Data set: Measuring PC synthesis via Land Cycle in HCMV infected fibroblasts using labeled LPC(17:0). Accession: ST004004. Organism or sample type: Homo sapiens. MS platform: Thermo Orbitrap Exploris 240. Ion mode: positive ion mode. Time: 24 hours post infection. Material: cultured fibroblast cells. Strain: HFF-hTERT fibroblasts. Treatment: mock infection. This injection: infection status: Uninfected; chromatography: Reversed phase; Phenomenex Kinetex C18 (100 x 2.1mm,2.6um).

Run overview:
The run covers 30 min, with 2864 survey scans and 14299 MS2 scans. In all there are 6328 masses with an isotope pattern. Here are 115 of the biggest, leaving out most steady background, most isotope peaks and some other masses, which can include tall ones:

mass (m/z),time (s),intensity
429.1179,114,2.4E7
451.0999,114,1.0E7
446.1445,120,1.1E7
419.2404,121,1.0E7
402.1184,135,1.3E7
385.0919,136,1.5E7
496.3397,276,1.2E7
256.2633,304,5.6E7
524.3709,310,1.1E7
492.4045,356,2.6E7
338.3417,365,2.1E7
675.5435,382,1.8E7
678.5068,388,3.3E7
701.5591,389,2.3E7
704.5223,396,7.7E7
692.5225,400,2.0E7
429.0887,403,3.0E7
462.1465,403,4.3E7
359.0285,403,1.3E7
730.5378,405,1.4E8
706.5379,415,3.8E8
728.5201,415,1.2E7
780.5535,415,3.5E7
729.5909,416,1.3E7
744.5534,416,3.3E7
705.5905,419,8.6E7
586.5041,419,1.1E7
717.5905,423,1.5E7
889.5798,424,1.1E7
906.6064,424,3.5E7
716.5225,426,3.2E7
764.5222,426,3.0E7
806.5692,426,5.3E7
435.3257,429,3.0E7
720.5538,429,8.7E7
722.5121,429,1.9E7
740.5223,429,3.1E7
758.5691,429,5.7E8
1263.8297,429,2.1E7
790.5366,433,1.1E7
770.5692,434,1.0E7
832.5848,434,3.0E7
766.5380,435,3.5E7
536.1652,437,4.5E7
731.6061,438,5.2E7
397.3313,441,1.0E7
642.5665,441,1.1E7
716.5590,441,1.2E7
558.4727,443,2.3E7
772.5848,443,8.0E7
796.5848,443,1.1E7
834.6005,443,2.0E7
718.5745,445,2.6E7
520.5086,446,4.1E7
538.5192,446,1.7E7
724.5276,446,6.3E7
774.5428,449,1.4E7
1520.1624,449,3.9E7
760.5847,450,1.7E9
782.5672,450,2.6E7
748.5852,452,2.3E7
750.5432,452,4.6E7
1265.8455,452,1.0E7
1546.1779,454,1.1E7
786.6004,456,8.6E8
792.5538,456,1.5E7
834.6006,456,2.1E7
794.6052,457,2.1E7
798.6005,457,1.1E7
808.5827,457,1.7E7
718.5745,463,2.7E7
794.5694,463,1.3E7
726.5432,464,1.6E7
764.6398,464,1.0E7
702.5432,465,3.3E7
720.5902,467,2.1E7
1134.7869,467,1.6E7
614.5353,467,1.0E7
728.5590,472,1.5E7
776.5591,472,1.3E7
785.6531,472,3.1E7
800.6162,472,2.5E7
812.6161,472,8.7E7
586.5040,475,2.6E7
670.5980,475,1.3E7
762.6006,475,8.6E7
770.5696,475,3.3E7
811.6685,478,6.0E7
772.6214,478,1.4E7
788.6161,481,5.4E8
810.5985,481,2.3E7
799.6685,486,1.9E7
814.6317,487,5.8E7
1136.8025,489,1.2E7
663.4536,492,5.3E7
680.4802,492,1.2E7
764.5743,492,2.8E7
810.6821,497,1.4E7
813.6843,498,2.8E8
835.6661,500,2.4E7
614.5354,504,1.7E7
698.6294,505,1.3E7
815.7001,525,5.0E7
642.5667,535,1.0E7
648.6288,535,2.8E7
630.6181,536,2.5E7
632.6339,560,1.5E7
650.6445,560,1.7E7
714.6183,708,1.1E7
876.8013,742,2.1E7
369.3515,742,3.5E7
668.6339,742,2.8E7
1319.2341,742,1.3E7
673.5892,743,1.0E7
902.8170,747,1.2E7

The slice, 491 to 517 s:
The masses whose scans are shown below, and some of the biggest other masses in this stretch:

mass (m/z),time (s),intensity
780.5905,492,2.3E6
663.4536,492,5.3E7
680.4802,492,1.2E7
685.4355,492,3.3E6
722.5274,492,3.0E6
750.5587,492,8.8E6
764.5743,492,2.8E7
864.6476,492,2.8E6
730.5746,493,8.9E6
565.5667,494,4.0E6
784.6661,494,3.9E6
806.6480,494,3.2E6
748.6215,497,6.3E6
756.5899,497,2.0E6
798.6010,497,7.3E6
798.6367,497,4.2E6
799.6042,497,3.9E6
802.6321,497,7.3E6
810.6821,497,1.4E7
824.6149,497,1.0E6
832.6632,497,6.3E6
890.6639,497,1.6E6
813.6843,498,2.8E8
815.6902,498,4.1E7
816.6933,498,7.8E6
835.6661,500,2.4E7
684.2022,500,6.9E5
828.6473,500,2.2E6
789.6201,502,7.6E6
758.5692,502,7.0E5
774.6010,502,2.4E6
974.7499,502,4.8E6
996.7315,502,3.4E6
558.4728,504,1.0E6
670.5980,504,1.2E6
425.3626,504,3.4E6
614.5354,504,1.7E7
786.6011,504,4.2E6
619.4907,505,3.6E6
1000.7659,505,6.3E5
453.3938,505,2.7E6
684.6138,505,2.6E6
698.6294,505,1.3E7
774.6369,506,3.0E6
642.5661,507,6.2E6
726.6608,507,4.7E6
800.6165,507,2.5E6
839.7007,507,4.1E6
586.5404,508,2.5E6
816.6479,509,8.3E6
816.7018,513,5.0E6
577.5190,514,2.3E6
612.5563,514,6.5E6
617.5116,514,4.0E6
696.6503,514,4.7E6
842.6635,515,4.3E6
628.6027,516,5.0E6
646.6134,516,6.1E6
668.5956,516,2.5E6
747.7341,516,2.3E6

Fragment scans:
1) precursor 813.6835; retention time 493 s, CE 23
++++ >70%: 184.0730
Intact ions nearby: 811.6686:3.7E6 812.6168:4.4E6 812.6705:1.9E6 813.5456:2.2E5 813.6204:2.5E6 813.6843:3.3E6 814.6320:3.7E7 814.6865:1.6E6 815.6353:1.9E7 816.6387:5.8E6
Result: Likely formula C47H93N2O6P ([M+H]+, ion C47H94N2O6P+). (p = 0.89) Likely class: Sphingolipids.

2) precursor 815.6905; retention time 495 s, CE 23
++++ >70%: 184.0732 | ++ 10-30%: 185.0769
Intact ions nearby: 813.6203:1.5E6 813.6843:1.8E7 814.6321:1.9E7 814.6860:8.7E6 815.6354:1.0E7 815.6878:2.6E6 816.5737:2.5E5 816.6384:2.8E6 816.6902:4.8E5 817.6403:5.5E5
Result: Probably SM 42:2;O2, C47H93N2O6P, as [M+H]+. What was isolated is the M+2 isotope of that ion. (p = 0.78) The spectrum may be mixed.

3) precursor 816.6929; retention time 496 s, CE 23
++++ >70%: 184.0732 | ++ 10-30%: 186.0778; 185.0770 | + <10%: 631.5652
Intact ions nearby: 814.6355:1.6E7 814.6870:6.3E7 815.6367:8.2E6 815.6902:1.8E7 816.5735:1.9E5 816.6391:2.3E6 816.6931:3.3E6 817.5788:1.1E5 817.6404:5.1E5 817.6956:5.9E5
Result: Ion formula probably C46H95N3O6P+. This ion alone may not settle the call. (p = 0.72)

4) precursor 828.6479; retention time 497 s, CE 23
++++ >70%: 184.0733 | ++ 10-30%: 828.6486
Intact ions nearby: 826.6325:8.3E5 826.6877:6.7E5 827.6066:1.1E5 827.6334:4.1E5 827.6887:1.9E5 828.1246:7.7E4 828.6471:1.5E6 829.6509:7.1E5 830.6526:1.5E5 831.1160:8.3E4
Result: The ion is C47H91NO8P+. (p = 0.96)

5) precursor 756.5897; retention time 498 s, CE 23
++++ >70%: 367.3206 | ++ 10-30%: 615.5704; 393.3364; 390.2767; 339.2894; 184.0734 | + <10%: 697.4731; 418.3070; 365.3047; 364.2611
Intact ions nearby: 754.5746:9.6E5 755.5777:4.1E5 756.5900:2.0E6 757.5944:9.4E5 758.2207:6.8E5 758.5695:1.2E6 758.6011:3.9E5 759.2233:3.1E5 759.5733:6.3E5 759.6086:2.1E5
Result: The ion is C43H83NO7P+. (p = 0.99)

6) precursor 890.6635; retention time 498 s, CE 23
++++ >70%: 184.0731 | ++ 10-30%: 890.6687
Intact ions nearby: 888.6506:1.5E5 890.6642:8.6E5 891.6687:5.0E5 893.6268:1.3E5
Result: [M+H]+ of PC 44:6, C52H92NO8P (rule-based lipid annotation).

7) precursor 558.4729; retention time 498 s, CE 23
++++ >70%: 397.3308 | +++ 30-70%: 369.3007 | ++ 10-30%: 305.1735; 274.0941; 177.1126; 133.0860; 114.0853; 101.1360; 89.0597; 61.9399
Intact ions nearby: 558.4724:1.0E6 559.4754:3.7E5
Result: Ion formula probably C32H64NO6+.

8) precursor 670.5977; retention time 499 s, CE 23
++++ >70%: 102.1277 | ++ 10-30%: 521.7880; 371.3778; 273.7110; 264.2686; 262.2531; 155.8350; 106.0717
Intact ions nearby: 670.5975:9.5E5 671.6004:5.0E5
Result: The ion is C40H80NO6+. (p = 0.98) Likely class: Glycerolipids. A better scan would help confirm this.

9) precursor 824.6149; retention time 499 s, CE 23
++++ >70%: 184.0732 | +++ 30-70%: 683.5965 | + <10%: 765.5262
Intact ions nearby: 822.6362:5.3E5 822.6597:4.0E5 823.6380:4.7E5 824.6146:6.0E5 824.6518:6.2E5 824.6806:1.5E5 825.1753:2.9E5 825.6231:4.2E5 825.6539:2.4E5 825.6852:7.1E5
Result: The ion is C47H87NO8P+. (p = 0.99) Likely class: Glycerophospholipids.

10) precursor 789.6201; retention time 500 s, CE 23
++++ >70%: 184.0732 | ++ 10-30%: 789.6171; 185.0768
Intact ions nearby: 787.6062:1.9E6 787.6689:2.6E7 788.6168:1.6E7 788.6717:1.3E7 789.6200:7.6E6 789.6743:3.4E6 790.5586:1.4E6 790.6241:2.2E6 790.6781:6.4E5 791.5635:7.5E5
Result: Probably PC 36:1, C44H86NO8P, as [M+H]+. What was isolated is the M+1 isotope of that ion. (p = 0.88)

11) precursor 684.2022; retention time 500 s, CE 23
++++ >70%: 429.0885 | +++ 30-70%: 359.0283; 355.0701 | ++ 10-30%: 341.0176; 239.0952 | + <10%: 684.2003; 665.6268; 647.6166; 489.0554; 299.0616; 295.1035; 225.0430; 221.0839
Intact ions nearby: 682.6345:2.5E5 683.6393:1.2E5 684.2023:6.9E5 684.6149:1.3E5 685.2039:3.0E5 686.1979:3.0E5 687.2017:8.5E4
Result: Reads as siloxane background ion. (p = 0.95)

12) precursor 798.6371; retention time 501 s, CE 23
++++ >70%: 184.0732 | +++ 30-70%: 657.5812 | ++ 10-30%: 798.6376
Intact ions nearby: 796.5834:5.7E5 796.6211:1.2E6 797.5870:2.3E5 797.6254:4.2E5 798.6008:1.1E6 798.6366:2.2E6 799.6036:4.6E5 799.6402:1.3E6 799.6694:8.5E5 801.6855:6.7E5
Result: Assigned ions: 657.5812 C43H77O4+, 184.0732 C5H15NO4P+. Likely formula C46H88NO7P ([M+H]+, ion C46H89NO7P+). (p = 0.99) Likely class: Glycerophospholipids.

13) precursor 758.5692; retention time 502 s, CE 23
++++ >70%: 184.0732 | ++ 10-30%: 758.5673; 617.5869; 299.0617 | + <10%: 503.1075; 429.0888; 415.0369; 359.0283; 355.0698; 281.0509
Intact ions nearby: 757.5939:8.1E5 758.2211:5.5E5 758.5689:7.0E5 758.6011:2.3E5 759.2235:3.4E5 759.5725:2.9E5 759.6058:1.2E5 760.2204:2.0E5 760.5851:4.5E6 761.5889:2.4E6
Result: Assigned product ions: 617.5869 C41H77O3+, 184.0732 C5H15NO4P+. Likely formula C42H80NO8P ([M+H]+, ion C42H81NO8P+). (p = 0.87) Likely class: Glycerophospholipids. The spectrum may be mixed.

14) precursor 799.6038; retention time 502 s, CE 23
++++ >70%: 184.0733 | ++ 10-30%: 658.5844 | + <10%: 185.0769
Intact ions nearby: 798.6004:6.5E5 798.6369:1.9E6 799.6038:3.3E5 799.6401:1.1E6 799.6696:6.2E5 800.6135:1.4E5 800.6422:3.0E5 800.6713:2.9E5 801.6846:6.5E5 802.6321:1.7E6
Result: The ion is C45H85NO8P+. What was isolated is the M+1 isotope of that ion. (p = 0.94) The spectrum may be mixed.

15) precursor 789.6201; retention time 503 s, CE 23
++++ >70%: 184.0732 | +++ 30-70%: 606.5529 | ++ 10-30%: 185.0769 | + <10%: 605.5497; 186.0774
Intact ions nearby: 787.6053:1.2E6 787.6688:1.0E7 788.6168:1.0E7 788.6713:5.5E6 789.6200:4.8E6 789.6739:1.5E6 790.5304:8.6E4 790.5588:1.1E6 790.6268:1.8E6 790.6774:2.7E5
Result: Probably PC 36:1, C44H86NO8P, as [M+H]+. What was isolated is the M+1 isotope of that ion. (p = 0.85)

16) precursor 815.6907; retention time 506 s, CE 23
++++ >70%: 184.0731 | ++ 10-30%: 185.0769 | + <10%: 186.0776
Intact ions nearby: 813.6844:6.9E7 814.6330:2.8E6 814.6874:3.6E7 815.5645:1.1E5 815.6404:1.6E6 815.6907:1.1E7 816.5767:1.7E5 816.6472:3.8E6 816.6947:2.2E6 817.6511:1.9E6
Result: Probably SM 42:2;O2, C47H93N2O6P, as [M+H]+. What was isolated is the M+2 isotope of that ion. (p = 0.80)

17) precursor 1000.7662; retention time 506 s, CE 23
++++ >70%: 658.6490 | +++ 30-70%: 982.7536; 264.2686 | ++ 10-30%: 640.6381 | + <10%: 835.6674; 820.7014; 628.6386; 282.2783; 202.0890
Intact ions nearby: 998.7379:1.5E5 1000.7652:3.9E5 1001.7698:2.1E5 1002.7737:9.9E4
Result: Likely formula C56H105NO13 ([M+H]+, ion C56H106NO13+). (p = 0.97) Likely class: Sphingolipids.

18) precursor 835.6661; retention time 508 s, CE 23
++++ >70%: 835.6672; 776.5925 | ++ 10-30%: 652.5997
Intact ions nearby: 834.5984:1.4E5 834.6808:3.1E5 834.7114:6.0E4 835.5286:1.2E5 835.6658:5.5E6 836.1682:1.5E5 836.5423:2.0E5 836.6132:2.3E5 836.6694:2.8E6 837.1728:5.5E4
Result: This mass peaks at the same time as that of scan 1, and together they fit one molecule, C47H93N2O6P, as [M+H]+ there and [M+Na]+ here. [M+Na]+ of SM 42:2;O2, C47H93N2O6P. (p = 0.97)

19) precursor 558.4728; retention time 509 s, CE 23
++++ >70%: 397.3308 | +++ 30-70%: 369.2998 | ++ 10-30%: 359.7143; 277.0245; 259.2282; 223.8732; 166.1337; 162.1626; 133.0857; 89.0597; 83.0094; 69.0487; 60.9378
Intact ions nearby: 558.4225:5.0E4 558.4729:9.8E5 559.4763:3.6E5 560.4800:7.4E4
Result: Ion formula probably C32H64NO6+.

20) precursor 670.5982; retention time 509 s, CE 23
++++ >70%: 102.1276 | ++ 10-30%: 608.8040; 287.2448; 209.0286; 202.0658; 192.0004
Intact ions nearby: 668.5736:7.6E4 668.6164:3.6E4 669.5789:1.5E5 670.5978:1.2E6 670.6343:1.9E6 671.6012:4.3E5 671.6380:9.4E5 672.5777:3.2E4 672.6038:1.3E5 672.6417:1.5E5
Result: Ion formula probably C40H80NO6+. A better scan would help confirm this. (p = 0.77) The spectrum may be mixed.

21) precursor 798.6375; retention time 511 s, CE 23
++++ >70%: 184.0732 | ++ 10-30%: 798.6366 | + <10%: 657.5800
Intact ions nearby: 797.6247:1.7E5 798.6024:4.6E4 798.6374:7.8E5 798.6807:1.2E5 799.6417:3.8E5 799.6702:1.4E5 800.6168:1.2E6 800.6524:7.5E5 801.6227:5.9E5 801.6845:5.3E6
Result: Probably PC O-38:3, C46H88NO7P, as [M+H]+. (p = 0.75)

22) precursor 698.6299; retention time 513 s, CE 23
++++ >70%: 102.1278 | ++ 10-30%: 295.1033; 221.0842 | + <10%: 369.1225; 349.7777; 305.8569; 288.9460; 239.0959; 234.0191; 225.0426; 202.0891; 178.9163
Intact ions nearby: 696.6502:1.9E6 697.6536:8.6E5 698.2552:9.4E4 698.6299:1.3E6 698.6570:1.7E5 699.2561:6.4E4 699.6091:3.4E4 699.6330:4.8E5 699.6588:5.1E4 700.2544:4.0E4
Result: Ion formula probably C42H84NO6+. A better scan would help confirm this. (p = 0.76)

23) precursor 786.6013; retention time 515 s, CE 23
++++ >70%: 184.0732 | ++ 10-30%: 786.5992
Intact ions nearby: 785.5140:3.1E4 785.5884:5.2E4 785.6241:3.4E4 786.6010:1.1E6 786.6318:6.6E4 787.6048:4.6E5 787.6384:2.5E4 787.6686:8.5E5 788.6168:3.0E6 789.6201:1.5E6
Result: Ion formula probably C44H85NO8P+. (p = 0.87) Likely class: Glycerophospholipids.

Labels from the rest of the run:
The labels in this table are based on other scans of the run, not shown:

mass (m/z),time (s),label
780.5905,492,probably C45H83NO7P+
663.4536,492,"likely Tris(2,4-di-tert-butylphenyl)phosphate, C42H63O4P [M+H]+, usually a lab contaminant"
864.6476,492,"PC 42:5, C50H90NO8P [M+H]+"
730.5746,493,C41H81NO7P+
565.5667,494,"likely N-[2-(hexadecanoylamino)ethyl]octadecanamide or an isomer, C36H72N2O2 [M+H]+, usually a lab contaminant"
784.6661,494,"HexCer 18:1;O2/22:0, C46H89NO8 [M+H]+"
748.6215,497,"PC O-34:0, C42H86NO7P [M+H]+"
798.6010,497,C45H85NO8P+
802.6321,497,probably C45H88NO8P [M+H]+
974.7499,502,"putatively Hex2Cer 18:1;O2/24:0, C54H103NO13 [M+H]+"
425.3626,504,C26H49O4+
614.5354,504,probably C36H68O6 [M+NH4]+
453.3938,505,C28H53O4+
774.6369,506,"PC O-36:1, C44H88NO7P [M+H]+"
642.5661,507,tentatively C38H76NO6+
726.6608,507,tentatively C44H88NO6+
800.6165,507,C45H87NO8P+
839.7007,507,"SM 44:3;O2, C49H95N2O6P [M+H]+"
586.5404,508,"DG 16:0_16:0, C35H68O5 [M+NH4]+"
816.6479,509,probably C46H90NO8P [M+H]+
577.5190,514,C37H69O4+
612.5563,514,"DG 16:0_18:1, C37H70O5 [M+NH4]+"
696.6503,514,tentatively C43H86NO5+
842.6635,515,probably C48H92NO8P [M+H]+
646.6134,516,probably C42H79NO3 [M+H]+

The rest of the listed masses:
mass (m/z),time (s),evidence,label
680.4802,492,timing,"probably [M+NH4]+ of the molecule that gives 663.4536 (likely Tris(2,4-di-tert-butylphenyl)phosphate), usually a lab contaminant"
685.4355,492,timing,"probably [M+Na]+ of the molecule that gives 663.4536 (likely Tris(2,4-di-tert-butylphenyl)phosphate), usually a lab contaminant"
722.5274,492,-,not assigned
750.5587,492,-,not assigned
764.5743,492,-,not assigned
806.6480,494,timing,probably [M+Na]+ of the molecule that gives 784.6661 (HexCer 18:1;O2/22:0)
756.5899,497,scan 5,C43H83NO7P+
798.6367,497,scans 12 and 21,"likely PC O-38:3, C46H88NO7P [M+H]+"
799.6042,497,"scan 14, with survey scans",probably an isotope peak of 798.6010
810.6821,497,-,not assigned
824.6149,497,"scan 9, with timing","C47H87NO8P+, though it may just be [M+Na]+ of the molecule that gives 802.6321 (C45H88NO8P)"
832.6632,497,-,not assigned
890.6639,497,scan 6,"PC 44:6, C52H92NO8P [M+H]+"
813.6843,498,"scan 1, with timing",probably [M+H]+ of the molecule that gives 835.6661 (SM 42:2;O2)
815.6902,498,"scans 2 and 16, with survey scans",probably an isotope peak of 813.6843
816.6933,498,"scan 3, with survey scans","probably an isotope peak of 813.6843, and not the ion that its scan alone suggests"
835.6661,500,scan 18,"SM 42:2;O2, C47H93N2O6P [M+Na]+"
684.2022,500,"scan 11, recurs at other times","probably a siloxane background ion (perhaps background, or a peak's tail)"
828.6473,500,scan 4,C47H91NO8P+
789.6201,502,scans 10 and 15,perhaps an isotope peak of C44H87NO8P+
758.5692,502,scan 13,probably C42H80NO8P [M+H]+ (the spectrum may be mixed)
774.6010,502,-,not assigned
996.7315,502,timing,probably [M+Na]+ of the molecule that gives 974.7499 (putatively Hex2Cer 18:1;O2/24:0)
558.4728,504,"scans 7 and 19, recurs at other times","tentatively C32H64NO6+ (perhaps background, or a peak's tail)"
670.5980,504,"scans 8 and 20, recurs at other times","probably C40H80NO6+ (perhaps background, or a peak's tail)"
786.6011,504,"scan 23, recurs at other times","tentatively C44H85NO8P+ (perhaps background, or a peak's tail)"
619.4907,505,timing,probably [M+Na]+ of the molecule that gives 614.5354 (C36H68O6)
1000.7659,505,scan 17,probably C56H105NO13 [M+H]+
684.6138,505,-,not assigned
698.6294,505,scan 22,tentatively C42H84NO6+
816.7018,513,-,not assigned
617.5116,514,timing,probably [M+Na]+ of the molecule that gives 612.5563 (DG 16:0_18:1)
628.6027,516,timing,probably [M+H-H2O]+ of the molecule that gives 646.6134 (C42H79NO3)
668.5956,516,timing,probably [M+Na]+ of the molecule that gives 646.6134 (C42H79NO3)
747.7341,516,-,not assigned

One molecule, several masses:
- At 492 s, 3 masses probably come from one molecule, likely Tris(2,4-di-tert-butylphenyl)phosphate (C42H63O4P), usually a lab contaminant: 663.4536 [M+H]+, 685.4355 [M+Na]+ and 680.4802 [M+NH4]+.
- At 494 s, 2 masses probably come from one molecule, HexCer 18:1;O2/22:0 (C46H89NO8): 784.6661 [M+H]+ and 806.6480 [M+Na]+.
- At 500 s, 2 masses probably come from one molecule, SM 42:2;O2 (C47H93N2O6P): 835.6661 [M+Na]+ and 813.6843 [M+H]+.
- At 502 s, 2 masses probably come from one molecule, putatively Hex2Cer 18:1;O2/24:0 (C54H103NO13): 974.7499 [M+H]+ and 996.7315 [M+Na]+.
- At 504 s, 2 masses probably come from one molecule, C36H68O6: 614.5354 [M+NH4]+ and 619.4907 [M+Na]+.
- At 514 s, 2 masses probably come from one molecule, DG 16:0_18:1 (C37H70O5): 612.5563 [M+NH4]+ and 617.5116 [M+Na]+.
- At 516 s, 3 masses probably come from one molecule, C42H79NO3: 646.6134 [M+H]+, 668.5956 [M+Na]+ and 628.6027 [M+H-H2O]+.